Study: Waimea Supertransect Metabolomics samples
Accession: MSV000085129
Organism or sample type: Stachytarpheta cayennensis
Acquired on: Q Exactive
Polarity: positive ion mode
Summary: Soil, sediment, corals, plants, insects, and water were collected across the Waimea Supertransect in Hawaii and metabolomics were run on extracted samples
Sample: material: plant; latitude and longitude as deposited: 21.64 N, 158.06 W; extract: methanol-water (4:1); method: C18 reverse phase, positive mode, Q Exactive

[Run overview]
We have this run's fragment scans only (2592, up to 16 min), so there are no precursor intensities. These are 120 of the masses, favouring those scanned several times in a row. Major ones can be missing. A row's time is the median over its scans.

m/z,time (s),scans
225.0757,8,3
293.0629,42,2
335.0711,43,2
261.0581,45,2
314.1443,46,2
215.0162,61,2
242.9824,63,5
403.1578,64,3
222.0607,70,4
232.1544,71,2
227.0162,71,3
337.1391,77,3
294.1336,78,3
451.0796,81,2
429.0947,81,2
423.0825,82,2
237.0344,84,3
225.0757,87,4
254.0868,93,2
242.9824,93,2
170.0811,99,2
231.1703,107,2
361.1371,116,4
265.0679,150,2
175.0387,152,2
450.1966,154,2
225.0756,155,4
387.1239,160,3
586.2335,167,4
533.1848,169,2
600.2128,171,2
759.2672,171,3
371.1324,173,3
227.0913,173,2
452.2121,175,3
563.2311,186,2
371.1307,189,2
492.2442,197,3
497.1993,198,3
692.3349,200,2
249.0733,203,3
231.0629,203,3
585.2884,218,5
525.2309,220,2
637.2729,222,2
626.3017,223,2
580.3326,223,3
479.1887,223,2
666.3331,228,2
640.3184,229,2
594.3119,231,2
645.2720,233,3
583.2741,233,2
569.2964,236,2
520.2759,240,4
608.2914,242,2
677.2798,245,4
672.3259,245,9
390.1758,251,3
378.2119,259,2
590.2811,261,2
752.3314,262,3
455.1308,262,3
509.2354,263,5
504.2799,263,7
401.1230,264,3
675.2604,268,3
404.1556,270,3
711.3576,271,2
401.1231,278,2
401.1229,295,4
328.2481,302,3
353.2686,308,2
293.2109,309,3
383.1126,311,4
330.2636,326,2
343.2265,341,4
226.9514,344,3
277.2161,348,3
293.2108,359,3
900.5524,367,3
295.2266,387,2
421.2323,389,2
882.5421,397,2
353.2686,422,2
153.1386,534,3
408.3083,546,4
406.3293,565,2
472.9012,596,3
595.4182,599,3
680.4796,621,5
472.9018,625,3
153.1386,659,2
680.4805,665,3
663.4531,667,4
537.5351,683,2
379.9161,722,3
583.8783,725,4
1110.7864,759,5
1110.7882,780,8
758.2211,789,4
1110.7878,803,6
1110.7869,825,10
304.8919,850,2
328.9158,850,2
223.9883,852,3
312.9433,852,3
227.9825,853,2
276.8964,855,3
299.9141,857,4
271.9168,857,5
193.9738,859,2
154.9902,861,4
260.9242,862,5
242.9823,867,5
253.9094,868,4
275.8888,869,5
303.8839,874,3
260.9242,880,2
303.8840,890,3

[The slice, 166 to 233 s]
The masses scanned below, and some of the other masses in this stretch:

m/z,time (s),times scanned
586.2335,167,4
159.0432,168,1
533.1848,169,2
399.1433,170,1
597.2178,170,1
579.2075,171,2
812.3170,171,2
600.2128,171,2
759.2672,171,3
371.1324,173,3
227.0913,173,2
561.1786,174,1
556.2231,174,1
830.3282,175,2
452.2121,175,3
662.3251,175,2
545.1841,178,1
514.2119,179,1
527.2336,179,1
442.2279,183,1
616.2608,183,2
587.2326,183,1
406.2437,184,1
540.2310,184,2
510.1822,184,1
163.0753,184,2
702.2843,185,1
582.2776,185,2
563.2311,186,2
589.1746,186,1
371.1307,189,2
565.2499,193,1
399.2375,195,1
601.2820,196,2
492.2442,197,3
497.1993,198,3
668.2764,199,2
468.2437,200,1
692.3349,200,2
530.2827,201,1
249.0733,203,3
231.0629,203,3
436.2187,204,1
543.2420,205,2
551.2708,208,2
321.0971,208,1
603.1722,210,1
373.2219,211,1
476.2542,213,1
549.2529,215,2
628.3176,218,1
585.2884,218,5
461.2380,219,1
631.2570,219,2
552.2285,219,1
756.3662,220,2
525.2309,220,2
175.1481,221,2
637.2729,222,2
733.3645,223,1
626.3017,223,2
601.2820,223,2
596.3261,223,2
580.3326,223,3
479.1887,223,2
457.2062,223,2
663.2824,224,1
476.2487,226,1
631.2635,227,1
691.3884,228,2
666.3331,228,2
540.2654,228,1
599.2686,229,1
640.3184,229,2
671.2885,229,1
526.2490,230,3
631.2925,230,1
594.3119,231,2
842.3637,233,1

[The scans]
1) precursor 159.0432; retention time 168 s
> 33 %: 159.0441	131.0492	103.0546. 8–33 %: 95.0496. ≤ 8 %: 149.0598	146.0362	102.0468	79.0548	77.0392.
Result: Composition C10H7O2+; not identified further.
Assigned peaks:
m/z 159.0441 C10H7O2+ precursor
m/z 131.0492 C9H7O+ loss of CO
m/z 103.0546 C8H7+ loss of C2O2
m/z 77.0392 C6H5+ loss of C4H2O2

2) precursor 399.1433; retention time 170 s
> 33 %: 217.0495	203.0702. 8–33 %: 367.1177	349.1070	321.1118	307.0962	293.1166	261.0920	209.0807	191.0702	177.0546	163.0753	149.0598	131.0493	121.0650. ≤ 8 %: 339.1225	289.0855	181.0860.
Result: Tentative composition C22H23O7+.
Assigned peaks:
m/z 367.1177 C21H19O6+ loss of CH4O
m/z 349.1070 C21H17O5+
m/z 339.1225 C20H19O5+ loss of C2H4O2
m/z 321.1118 C20H17O4+ loss of C2H6O3
m/z 307.0962 C19H15O4+ loss of C3H8O3
m/z 289.0855 C19H13O3+
m/z 261.0920 C18H13O2+
m/z 217.0495 C12H9O4+
m/z 209.0807 C11H13O4+
m/z 203.0702 C12H11O3+
m/z 191.0702 C11H11O3+
m/z 181.0860 C10H13O3+
m/z 177.0546 C10H9O3+
m/z 163.0753 C10H11O2+
m/z 149.0598 C9H9O2+
m/z 131.0493 C9H7O+
m/z 121.0650 C8H9O+

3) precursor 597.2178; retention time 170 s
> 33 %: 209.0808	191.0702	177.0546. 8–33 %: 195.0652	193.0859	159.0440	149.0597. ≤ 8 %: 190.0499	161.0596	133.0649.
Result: Composition C28H37O14+; not identified further. Likely class: Prenol lipids.
Assigned peaks:
m/z 209.0808 C11H13O4+
m/z 195.0652 C10H11O4+
m/z 193.0859 C11H13O3+
m/z 191.0702 C11H11O3+
m/z 177.0546 C10H9O3+
m/z 161.0596 C10H9O2+
m/z 159.0440 C10H7O2+
m/z 149.0597 C9H9O2+

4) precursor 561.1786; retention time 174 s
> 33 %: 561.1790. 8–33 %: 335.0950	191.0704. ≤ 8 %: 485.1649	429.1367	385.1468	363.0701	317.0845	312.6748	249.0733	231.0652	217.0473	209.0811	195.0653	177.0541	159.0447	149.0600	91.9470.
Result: C22H34NaO15+; most likely C22H34O15 as [M+Na]+. No structure assigned. Likely class: Prenol lipids. This ion alone may not settle the call.
Assigned peaks:
m/z 561.1790 C22H34NaO15+ precursor
m/z 429.1367 C17H26NaO11+
m/z 385.1468 C16H26NaO9+
m/z 335.0950 C11H20NaO10+
m/z 317.0845 C11H18NaO9+
m/z 249.0733 C11H14NaO5+
m/z 231.0652 C13H11O4+
m/z 217.0473 C10H10NaO4+
m/z 209.0811 C11H13O4+
m/z 195.0653 C10H11O4+
m/z 191.0704 C11H11O3+
m/z 177.0541 C10H9O3+
m/z 159.0447 C10H7O2+
m/z 149.0600 C9H9O2+

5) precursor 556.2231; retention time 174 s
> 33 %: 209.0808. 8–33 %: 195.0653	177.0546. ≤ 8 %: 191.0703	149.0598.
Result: Appears at about the same time as scan 4, and together they fit one molecule, C22H34O15, as [M+Na]+ there and [M+NH4]+ here. So this ion is probably C22H38NO15+.
Assigned peaks:
m/z 209.0808 C11H13O4+
m/z 195.0653 C10H11O4+
m/z 191.0703 C11H11O3+
m/z 177.0546 C10H9O3+
m/z 149.0598 C9H9O2+

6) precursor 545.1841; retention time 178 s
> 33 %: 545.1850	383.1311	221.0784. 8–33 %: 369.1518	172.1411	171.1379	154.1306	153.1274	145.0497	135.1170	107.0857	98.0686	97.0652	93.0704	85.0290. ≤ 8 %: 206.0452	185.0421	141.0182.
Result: C22H34NaO14+; most likely C22H34O14 as [M+Na]+. No structure assigned.
Assigned peaks:
m/z 545.1850 C22H34NaO14+ precursor
m/z 383.1311 C16H24NaO9+
m/z 369.1518 C16H26NaO8+
m/z 221.0784 C10H14NaO4+
m/z 185.0421 C6H10NaO5+
m/z 171.1379 C10H19O2+
m/z 153.1274 C10H17O+
m/z 145.0497 C6H9O4+
m/z 141.0182 C6H5O4+
m/z 135.1170 C10H15+
m/z 107.0857 C8H11+
m/z 97.0652 C6H9O+
m/z 93.0704 C7H9+
m/z 85.0290 C4H5O2+

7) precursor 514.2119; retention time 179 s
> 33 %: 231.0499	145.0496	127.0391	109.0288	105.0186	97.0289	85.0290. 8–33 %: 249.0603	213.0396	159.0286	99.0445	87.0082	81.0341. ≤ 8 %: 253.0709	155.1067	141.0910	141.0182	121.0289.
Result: C20H36NO14+; most likely C20H32O14 as [M+NH4]+. No structure assigned.
Assigned peaks:
m/z 253.0709 C12H13O6+
m/z 249.0603 C9H13O8+
m/z 231.0499 C9H11O7+
m/z 213.0396 C9H9O6+
m/z 159.0286 C6H7O5+
m/z 155.1067 C9H15O2+
m/z 145.0496 C6H9O4+
m/z 141.0910 C8H13O2+
m/z 127.0391 C6H7O3+
m/z 121.0289 C7H5O2+
m/z 109.0288 C6H5O2+
m/z 105.0186 C3H5O4+
m/z 99.0445 C5H7O2+
m/z 97.0289 C5H5O2+
m/z 87.0082 C3H3O3+
m/z 85.0290 C4H5O2+
m/z 81.0341 C5H5O+

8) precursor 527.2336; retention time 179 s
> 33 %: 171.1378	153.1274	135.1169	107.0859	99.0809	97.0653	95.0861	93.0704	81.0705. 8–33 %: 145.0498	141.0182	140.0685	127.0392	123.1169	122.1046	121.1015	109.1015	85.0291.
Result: Best formula C22H38O14 as [M+H]+; not identified further.
Assigned peaks:
m/z 171.1378 C10H19O2+
m/z 153.1274 C10H17O+
m/z 145.0498 C6H9O4+
m/z 141.0182 C6H5O4+
m/z 135.1169 C10H15+
m/z 127.0392 C6H7O3+
m/z 123.1169 C9H15+
m/z 121.1015 C9H13+
m/z 109.1015 C8H13+
m/z 107.0859 C8H11+
m/z 99.0809 C6H11O+
m/z 97.0653 C6H9O+
m/z 95.0861 C7H11+
m/z 93.0704 C7H9+
m/z 85.0291 C4H5O2+
m/z 81.0705 C6H9+

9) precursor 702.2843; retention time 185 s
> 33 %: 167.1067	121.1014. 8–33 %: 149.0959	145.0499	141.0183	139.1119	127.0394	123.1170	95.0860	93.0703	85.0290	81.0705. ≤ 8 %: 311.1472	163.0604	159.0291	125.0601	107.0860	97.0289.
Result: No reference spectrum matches. Tentative formulas, best first: C46H40NO6+ 0.15. Small ions: 163.0604 C6H11O5+, 149.0959 C10H13O+, 145.0499 C6H9O4+, 141.0183 C6H5O4+, 139.1119 C9H15O+, 127.0394 C6H7O3+, 123.1170 C9H15+, 121.1014 C9H13+, 97.0289 C5H5O2+, 95.0860 C7H11+, 93.0703 C7H9+, 85.0290 C4H5O2+, 81.0705 C6H9+.

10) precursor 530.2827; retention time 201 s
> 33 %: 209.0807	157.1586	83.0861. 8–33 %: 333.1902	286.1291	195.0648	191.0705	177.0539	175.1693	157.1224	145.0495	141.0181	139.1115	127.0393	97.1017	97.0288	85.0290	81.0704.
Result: C22H44NO13+; most likely C22H40O13 as [M+NH4]+. No structure assigned.
Assigned peaks:
m/z 286.1291 C13H20NO6+
m/z 209.0807 C11H13O4+
m/z 195.0648 C10H11O4+
m/z 191.0705 C11H11O3+
m/z 175.1693 C10H23O2+
m/z 157.1586 C10H21O+
m/z 157.1224 C9H17O2+
m/z 145.0495 C6H9O4+
m/z 141.0181 C6H5O4+
m/z 139.1115 C9H15O+
m/z 127.0393 C6H7O3+
m/z 97.1017 C7H13+
m/z 97.0288 C5H5O2+
m/z 85.0290 C4H5O2+
m/z 83.0861 C6H11+
m/z 81.0704 C6H9+

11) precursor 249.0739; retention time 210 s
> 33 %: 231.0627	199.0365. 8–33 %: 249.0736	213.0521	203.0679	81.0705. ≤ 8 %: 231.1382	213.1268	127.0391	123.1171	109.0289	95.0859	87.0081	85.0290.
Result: [M+Na]+ of C11H14O5; best candidate, uncertain: Genipin, COC(=O)C1=COC(O)C2C(CO)=CCC12. Likely class: Prenol lipids.
Structure candidates for C11H14O5 [M+Na]+, most likely first:
Genipin, COC(=O)C1=COC(O)C2C(CO)=CCC12, p=0.56
COC(=O)C1=C2CCC(C)=C2C(O)OC1O, p=0.07
none of these, p=0.37
Assigned peaks:
m/z 249.0736 C11H14NaO5+ precursor
m/z 231.0627 C11H12NaO4+ loss of H2O
m/z 203.0679 C10H12NaO3+ loss of CH2O2
m/z 127.0391 C6H7O3+
m/z 95.0859 C7H11+
m/z 85.0290 C4H5O2+
m/z 81.0705 C6H9+

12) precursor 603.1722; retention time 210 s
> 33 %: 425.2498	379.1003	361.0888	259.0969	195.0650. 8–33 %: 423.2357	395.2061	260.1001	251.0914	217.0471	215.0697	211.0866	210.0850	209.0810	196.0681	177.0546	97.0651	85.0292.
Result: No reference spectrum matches. No confident formula. Small ions: 97.0651 C6H9O+.

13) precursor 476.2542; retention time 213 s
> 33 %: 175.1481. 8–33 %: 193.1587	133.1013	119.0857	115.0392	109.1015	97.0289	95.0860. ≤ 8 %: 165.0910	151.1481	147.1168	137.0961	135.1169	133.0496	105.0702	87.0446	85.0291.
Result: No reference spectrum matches. Tentative formulas, best first: C28H34N3O4+ 0.44. Small ions: 147.1168 C11H15+, 137.0961 C9H13O+, 135.1169 C10H15+, 133.1013 C10H13+, 133.0496 C5H9O4+, 119.0857 C9H11+, 115.0392 C5H7O3+, 109.1015 C8H13+, 97.0289 C5H5O2+, 95.0860 C7H11+.

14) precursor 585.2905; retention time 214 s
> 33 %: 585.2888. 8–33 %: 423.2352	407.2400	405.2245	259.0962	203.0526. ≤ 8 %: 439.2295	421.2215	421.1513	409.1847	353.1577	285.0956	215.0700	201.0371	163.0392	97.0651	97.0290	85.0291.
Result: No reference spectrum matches. No confident formula. Small ions: 97.0651 C6H9O+, 97.0290 C5H5O2+.

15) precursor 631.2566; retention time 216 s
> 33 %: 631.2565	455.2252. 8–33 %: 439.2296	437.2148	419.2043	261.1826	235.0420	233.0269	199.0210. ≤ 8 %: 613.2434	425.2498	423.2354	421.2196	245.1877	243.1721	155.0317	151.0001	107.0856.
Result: C27H44NaO15+; most likely C27H44O15 as [M+Na]+. No structure assigned.
Assigned peaks:
m/z 631.2565 C27H44NaO15+ precursor
m/z 455.2252 C21H36NaO9+
m/z 439.2296 C21H36NaO8+
m/z 437.2148 C21H34NaO8+
m/z 423.2354 C21H36NaO7+
m/z 421.2196 C21H34NaO7+
m/z 419.2043 C21H32NaO7+
m/z 261.1826 C15H26NaO2+
m/z 245.1877 C15H26NaO+
m/z 243.1721 C15H24NaO+
m/z 235.0420 C6H12NaO8+
m/z 233.0269 C6H10NaO8+
m/z 199.0210 C6H8NaO6+
m/z 155.0317 C5H8NaO4+
m/z 151.0001 C5H4NaO4+
m/z 107.0856 C8H11+

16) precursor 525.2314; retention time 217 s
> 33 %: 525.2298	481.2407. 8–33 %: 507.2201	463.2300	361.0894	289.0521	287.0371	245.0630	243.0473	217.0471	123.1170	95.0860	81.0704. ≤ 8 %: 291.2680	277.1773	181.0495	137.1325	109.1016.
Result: C24H38NaO11+; most likely C24H38O11 as [M+Na]+. No structure assigned. This scan alone may not settle the call.
Assigned peaks:
m/z 525.2298 C24H38NaO11+ precursor
m/z 507.2201 C24H36NaO10+ loss of H2O
m/z 481.2407 C23H38NaO9+ loss of CO2
m/z 463.2300 C23H36NaO8+ loss of CH2O3
m/z 291.2680 C20H35O+
m/z 287.0371 C9H12NaO9+
m/z 277.1773 C15H26NaO3+
m/z 245.0630 C8H14NaO7+
m/z 243.0473 C8H12NaO7+
m/z 217.0471 C10H10NaO4+
m/z 181.0495 C9H9O4+
m/z 137.1325 C10H17+
m/z 123.1170 C9H15+
m/z 109.1016 C8H13+
m/z 95.0860 C7H11+
m/z 81.0704 C6H9+

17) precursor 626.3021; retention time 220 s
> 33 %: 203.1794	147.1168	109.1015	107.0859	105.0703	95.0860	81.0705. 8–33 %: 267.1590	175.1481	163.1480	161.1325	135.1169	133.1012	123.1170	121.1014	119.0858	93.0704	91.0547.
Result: Elutes with scan 15, and the two masses fit one molecule, C27H44O15, as [M+Na]+ there and [M+NH4]+ here. So this ion is probably C27H48NO15+.
Assigned peaks:
m/z 267.1590 C15H23O4+
m/z 203.1794 C15H23+
m/z 175.1481 C13H19+
m/z 163.1480 C12H19+
m/z 161.1325 C12H17+
m/z 147.1168 C11H15+
m/z 135.1169 C10H15+
m/z 133.1012 C10H13+
m/z 123.1170 C9H15+
m/z 121.1014 C9H13+
m/z 119.0858 C9H11+
m/z 109.1015 C8H13+
m/z 107.0859 C8H11+
m/z 105.0703 C8H9+
m/z 95.0860 C7H11+
m/z 93.0704 C7H9+
m/z 91.0547 C7H7+
m/z 81.0705 C6H9+

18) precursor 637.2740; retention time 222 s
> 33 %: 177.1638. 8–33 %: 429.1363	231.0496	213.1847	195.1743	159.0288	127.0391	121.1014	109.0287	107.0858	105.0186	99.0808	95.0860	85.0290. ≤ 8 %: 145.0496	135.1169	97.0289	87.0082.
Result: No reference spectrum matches. No confident formula. Small ions: 145.0496 C6H9O4+, 135.1169 C10H15+, 127.0391 C6H7O3+, 121.1014 C9H13+, 109.0287 C6H5O2+, 107.0858 C8H11+, 105.0186 C3H5O4+, 99.0808 C6H11O+, 97.0289 C5H5O2+, 95.0860 C7H11+, 87.0082 C3H3O3+, 85.0290 C4H5O2+.

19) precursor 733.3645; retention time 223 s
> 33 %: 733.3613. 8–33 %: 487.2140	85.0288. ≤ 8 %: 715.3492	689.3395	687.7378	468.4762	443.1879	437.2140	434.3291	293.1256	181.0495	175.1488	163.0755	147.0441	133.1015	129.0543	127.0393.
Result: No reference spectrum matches. No confident formula. Small ions: 133.1015 C10H13+, 127.0393 C6H7O3+, 85.0288 C4H5O2+.

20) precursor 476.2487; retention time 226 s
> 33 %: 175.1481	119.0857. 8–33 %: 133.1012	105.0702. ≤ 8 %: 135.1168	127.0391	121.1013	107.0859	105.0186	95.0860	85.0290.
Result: C22H38NO10+; most likely C22H34O10 as [M+NH4]+. No structure assigned. Likely class: Prenol lipids.
Assigned peaks:
m/z 175.1481 C13H19+
m/z 133.1012 C10H13+
m/z 127.0391 C6H7O3+
m/z 119.0857 C9H11+
m/z 107.0859 C8H11+
m/z 105.0702 C8H9+
m/z 105.0186 C3H5O4+
m/z 95.0860 C7H11+
m/z 85.0290 C4H5O2+

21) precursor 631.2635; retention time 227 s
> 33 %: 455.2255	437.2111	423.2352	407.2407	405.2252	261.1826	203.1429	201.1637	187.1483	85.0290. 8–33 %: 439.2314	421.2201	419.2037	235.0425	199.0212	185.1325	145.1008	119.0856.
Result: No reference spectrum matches. Tentative formulas, best first: C33H40N2NaO9+ 0.16. Small ions: 119.0856 C9H11+, 85.0290 C4H5O2+.

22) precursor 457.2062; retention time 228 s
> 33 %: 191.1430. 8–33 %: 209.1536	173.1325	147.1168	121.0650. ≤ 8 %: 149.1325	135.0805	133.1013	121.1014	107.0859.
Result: Composition C22H33O10+; not identified further.
Assigned peaks:
m/z 209.1536 C13H21O2+
m/z 191.1430 C13H19O+
m/z 173.1325 C13H17+
m/z 149.1325 C11H17+
m/z 147.1168 C11H15+
m/z 133.1013 C10H13+
m/z 121.1014 C9H13+
m/z 121.0650 C8H9O+
m/z 107.0859 C8H11+

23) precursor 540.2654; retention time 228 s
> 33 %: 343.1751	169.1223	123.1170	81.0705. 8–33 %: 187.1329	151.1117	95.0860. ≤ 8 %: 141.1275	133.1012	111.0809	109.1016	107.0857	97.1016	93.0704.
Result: C23H42NO13+; most likely C23H38O13 as [M+NH4]+. No structure assigned.
Assigned peaks:
m/z 343.1751 C17H27O7+
m/z 187.1329 C10H19O3+
m/z 169.1223 C10H17O2+
m/z 151.1117 C10H15O+
m/z 141.1275 C9H17O+
m/z 133.1012 C10H13+
m/z 123.1170 C9H15+
m/z 109.1016 C8H13+
m/z 97.1016 C7H13+
m/z 95.0860 C7H11+
m/z 93.0704 C7H9+
m/z 81.0705 C6H9+

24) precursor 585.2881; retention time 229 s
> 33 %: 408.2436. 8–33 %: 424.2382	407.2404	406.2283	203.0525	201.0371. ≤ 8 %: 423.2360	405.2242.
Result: Composition C27H46NaO12+; not identified further. This scan alone may not settle the call. Much of the strong signal is not assigned to this ion.

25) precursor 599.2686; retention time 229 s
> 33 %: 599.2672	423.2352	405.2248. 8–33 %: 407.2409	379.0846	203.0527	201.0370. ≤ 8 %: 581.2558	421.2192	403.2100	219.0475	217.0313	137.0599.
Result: C27H44NaO13+; most likely C27H44O13 as [M+Na]+. No structure assigned.
Assigned peaks:
m/z 599.2672 C27H44NaO13+ precursor
m/z 423.2352 C21H36NaO7+
m/z 421.2192 C21H34NaO7+
m/z 407.2409 C21H36NaO6+
m/z 405.2248 C21H34NaO6+
m/z 379.0846 C12H20NaO12+
m/z 219.0475 C6H12NaO7+
m/z 203.0527 C6H12NaO6+
m/z 201.0370 C6H10NaO6+
m/z 137.0599 C8H9O2+

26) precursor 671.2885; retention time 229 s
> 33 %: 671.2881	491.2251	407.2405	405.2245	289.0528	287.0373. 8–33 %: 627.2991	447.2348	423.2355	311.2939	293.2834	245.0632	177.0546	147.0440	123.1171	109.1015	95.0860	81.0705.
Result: C30H48NaO15+; most likely C30H48O15 as [M+Na]+. No structure assigned.
Assigned peaks:
m/z 671.2881 C30H48NaO15+ precursor
m/z 627.2991 C29H48NaO13+ loss of CO2
m/z 491.2251 C24H36NaO9+
m/z 447.2348 C23H36NaO7+
m/z 423.2355 C21H36NaO7+
m/z 407.2405 C21H36NaO6+
m/z 405.2245 C21H34NaO6+
m/z 289.0528 C9H14NaO9+
m/z 287.0373 C9H12NaO9+
m/z 245.0632 C8H14NaO7+
m/z 177.0546 C10H9O3+
m/z 147.0440 C9H7O2+
m/z 123.1171 C9H15+
m/z 109.1015 C8H13+
m/z 95.0860 C7H11+
m/z 81.0705 C6H9+

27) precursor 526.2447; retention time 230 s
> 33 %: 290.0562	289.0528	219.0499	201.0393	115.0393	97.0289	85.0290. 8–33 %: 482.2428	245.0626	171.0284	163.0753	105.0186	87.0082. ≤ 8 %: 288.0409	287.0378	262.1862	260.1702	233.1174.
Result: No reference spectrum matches. No confident formula. Small ions: 115.0393 C5H7O3+, 105.0186 C3H5O4+, 97.0289 C5H5O2+, 87.0082 C3H3O3+, 85.0290 C4H5O2+.

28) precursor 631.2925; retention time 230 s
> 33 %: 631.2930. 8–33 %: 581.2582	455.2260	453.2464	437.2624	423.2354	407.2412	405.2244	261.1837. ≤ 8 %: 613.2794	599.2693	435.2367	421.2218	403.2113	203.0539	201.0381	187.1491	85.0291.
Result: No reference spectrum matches. No confident formula.

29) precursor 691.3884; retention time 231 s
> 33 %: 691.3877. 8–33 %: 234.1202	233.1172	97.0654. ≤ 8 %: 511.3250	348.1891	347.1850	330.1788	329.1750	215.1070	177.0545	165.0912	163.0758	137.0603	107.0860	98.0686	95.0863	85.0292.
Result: Tentative composition C32H60NaO14+. This ion alone may not settle the call.
Assigned peaks:
m/z 691.3877 C32H60NaO14+ precursor
m/z 511.3250 C26H48NaO8+
m/z 347.1850 C20H27O5+
m/z 329.1750 C20H25O4+
m/z 233.1172 C14H17O3+
m/z 215.1070 C14H15O2+
m/z 177.0545 C10H9O3+
m/z 165.0912 C10H13O2+
m/z 163.0758 C10H11O2+
m/z 137.0603 C8H9O2+
m/z 107.0860 C8H11+
m/z 97.0654 C6H9O+
m/z 95.0863 C7H11+
m/z 85.0292 C4H5O2+

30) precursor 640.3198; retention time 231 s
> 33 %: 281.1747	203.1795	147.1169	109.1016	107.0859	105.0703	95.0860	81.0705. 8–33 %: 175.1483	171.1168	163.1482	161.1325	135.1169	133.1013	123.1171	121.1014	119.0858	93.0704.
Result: Tentative composition C28H50NO15+. This ion alone may not settle the call.
Assigned peaks:
m/z 281.1747 C16H25O4+
m/z 203.1795 C15H23+
m/z 175.1483 C13H19+
m/z 171.1168 C13H15+
m/z 163.1482 C12H19+
m/z 161.1325 C12H17+
m/z 147.1169 C11H15+
m/z 135.1169 C10H15+
m/z 133.1013 C10H13+
m/z 123.1171 C9H15+
m/z 121.1014 C9H13+
m/z 119.0858 C9H11+
m/z 109.1016 C8H13+
m/z 107.0859 C8H11+
m/z 105.0703 C8H9+
m/z 95.0860 C7H11+
m/z 93.0704 C7H9+
m/z 81.0705 C6H9+

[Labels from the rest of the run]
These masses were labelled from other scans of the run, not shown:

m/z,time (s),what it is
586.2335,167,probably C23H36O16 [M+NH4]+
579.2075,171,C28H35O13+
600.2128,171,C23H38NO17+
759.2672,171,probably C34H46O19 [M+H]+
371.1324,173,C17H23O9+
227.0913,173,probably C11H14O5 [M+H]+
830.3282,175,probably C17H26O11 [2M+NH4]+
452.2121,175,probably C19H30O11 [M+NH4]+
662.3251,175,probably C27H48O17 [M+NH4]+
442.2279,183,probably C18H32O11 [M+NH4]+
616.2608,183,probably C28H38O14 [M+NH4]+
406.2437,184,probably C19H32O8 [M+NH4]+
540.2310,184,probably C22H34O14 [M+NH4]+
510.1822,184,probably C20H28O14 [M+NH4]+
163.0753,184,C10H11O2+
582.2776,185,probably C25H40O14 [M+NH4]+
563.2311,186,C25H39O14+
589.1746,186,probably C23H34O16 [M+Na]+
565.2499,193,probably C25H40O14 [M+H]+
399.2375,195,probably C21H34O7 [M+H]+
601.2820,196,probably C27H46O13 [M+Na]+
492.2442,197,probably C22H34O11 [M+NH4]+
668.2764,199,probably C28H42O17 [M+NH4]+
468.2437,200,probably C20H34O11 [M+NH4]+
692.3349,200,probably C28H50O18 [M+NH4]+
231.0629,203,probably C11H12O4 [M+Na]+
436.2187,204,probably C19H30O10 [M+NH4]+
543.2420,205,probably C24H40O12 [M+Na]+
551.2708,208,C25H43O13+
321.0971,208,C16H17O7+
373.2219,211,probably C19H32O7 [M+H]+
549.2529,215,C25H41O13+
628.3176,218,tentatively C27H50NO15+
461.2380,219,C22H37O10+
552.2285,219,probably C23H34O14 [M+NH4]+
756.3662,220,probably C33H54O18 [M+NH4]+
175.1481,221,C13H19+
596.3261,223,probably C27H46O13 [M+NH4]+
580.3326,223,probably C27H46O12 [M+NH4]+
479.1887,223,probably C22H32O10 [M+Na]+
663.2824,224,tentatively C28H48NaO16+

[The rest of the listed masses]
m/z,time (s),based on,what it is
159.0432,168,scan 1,C10H7O2+
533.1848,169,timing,probably [M+H-2H2O]+ of the molecule that gives 586.2335 (C23H36O16)
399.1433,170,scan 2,tentatively C22H23O7+
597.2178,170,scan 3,C28H37O14+
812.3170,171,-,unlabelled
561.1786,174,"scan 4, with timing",probably [M+Na]+ of the molecule that gives 556.2231 (C22H34O15)
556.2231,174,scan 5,probably C22H34O15 [M+NH4]+
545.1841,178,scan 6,probably C22H34O14 [M+Na]+
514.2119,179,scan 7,probably C20H32O14 [M+NH4]+
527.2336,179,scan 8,probably C22H38O14 [M+H]+
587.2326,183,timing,probably [M+Na]+ of the molecule that gives 582.2776 (C25H40O14)
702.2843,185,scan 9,unlabelled
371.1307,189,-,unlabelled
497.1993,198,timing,probably [M+Na]+ of the molecule that gives 492.2442 (C22H34O11)
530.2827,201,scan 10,probably C22H40O13 [M+NH4]+
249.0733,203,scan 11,"tentatively Genipin, C11H14O5 [M+Na]+"
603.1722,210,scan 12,unlabelled
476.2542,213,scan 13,unlabelled
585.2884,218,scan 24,probably C27H46NaO12+ (the spectrum may be mixed)
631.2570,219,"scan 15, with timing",probably [M+Na]+ of the molecule that gives 626.3017 (C27H44O15)
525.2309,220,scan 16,probably C24H38O11 [M+Na]+
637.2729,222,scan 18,unlabelled
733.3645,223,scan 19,unlabelled
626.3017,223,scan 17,probably C27H44O15 [M+NH4]+
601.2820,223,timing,probably [M+Na]+ of the molecule that gives 596.3261 (C27H46O13)
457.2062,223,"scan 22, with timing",probably [M+H]+ of the molecule that gives 479.1887 (C22H32O10)
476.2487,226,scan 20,probably C22H34O10 [M+NH4]+
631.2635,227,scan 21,unlabelled
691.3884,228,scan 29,tentatively C32H60NaO14+
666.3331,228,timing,probably [M+NH4]+ of the molecule that gives 671.2885 (C30H48O15)
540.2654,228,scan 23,probably C23H38O13 [M+NH4]+
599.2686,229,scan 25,probably C27H44O13 [M+Na]+
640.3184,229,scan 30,tentatively C28H50NO15+
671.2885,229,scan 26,probably C30H48O15 [M+Na]+
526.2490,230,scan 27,unlabelled
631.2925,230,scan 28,unlabelled
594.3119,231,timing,probably [M+NH4]+ of the molecule that gives 599.2686 (C27H44O13)
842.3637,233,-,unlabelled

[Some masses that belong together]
- At 167 s, 2 masses probably come from one molecule, C23H36O16: 586.2335 [M+NH4]+ and 533.1848 [M+H-2H2O]+.
- At 174 s, 2 masses probably come from one molecule, C22H34O15: 556.2231 [M+NH4]+ and 561.1786 [M+Na]+.
- At 185 s, 2 masses probably come from one molecule, C25H40O14: 582.2776 [M+NH4]+ and 587.2326 [M+Na]+.
- At 197 s, 2 masses probably come from one molecule, C22H34O11: 492.2442 [M+NH4]+ and 497.1993 [M+Na]+.
- At 223 s, 2 masses probably come from one molecule, C27H44O15: 626.3017 [M+NH4]+ and 631.2570 [M+Na]+.
- At 223 s, 2 masses probably come from one molecule, C27H46O13: 596.3261 [M+NH4]+ and 601.2820 [M+Na]+.
- At 223 s, 2 masses probably come from one molecule, C22H32O10: 479.1887 [M+Na]+ and 457.2062 [M+H]+.
- At 229 s, 2 masses probably come from one molecule, C27H44O13: 599.2686 [M+Na]+ and 594.3119 [M+NH4]+.
- At 229 s, 2 masses probably come from one molecule, C30H48O15: 671.2885 [M+Na]+ and 666.3331 [M+NH4]+.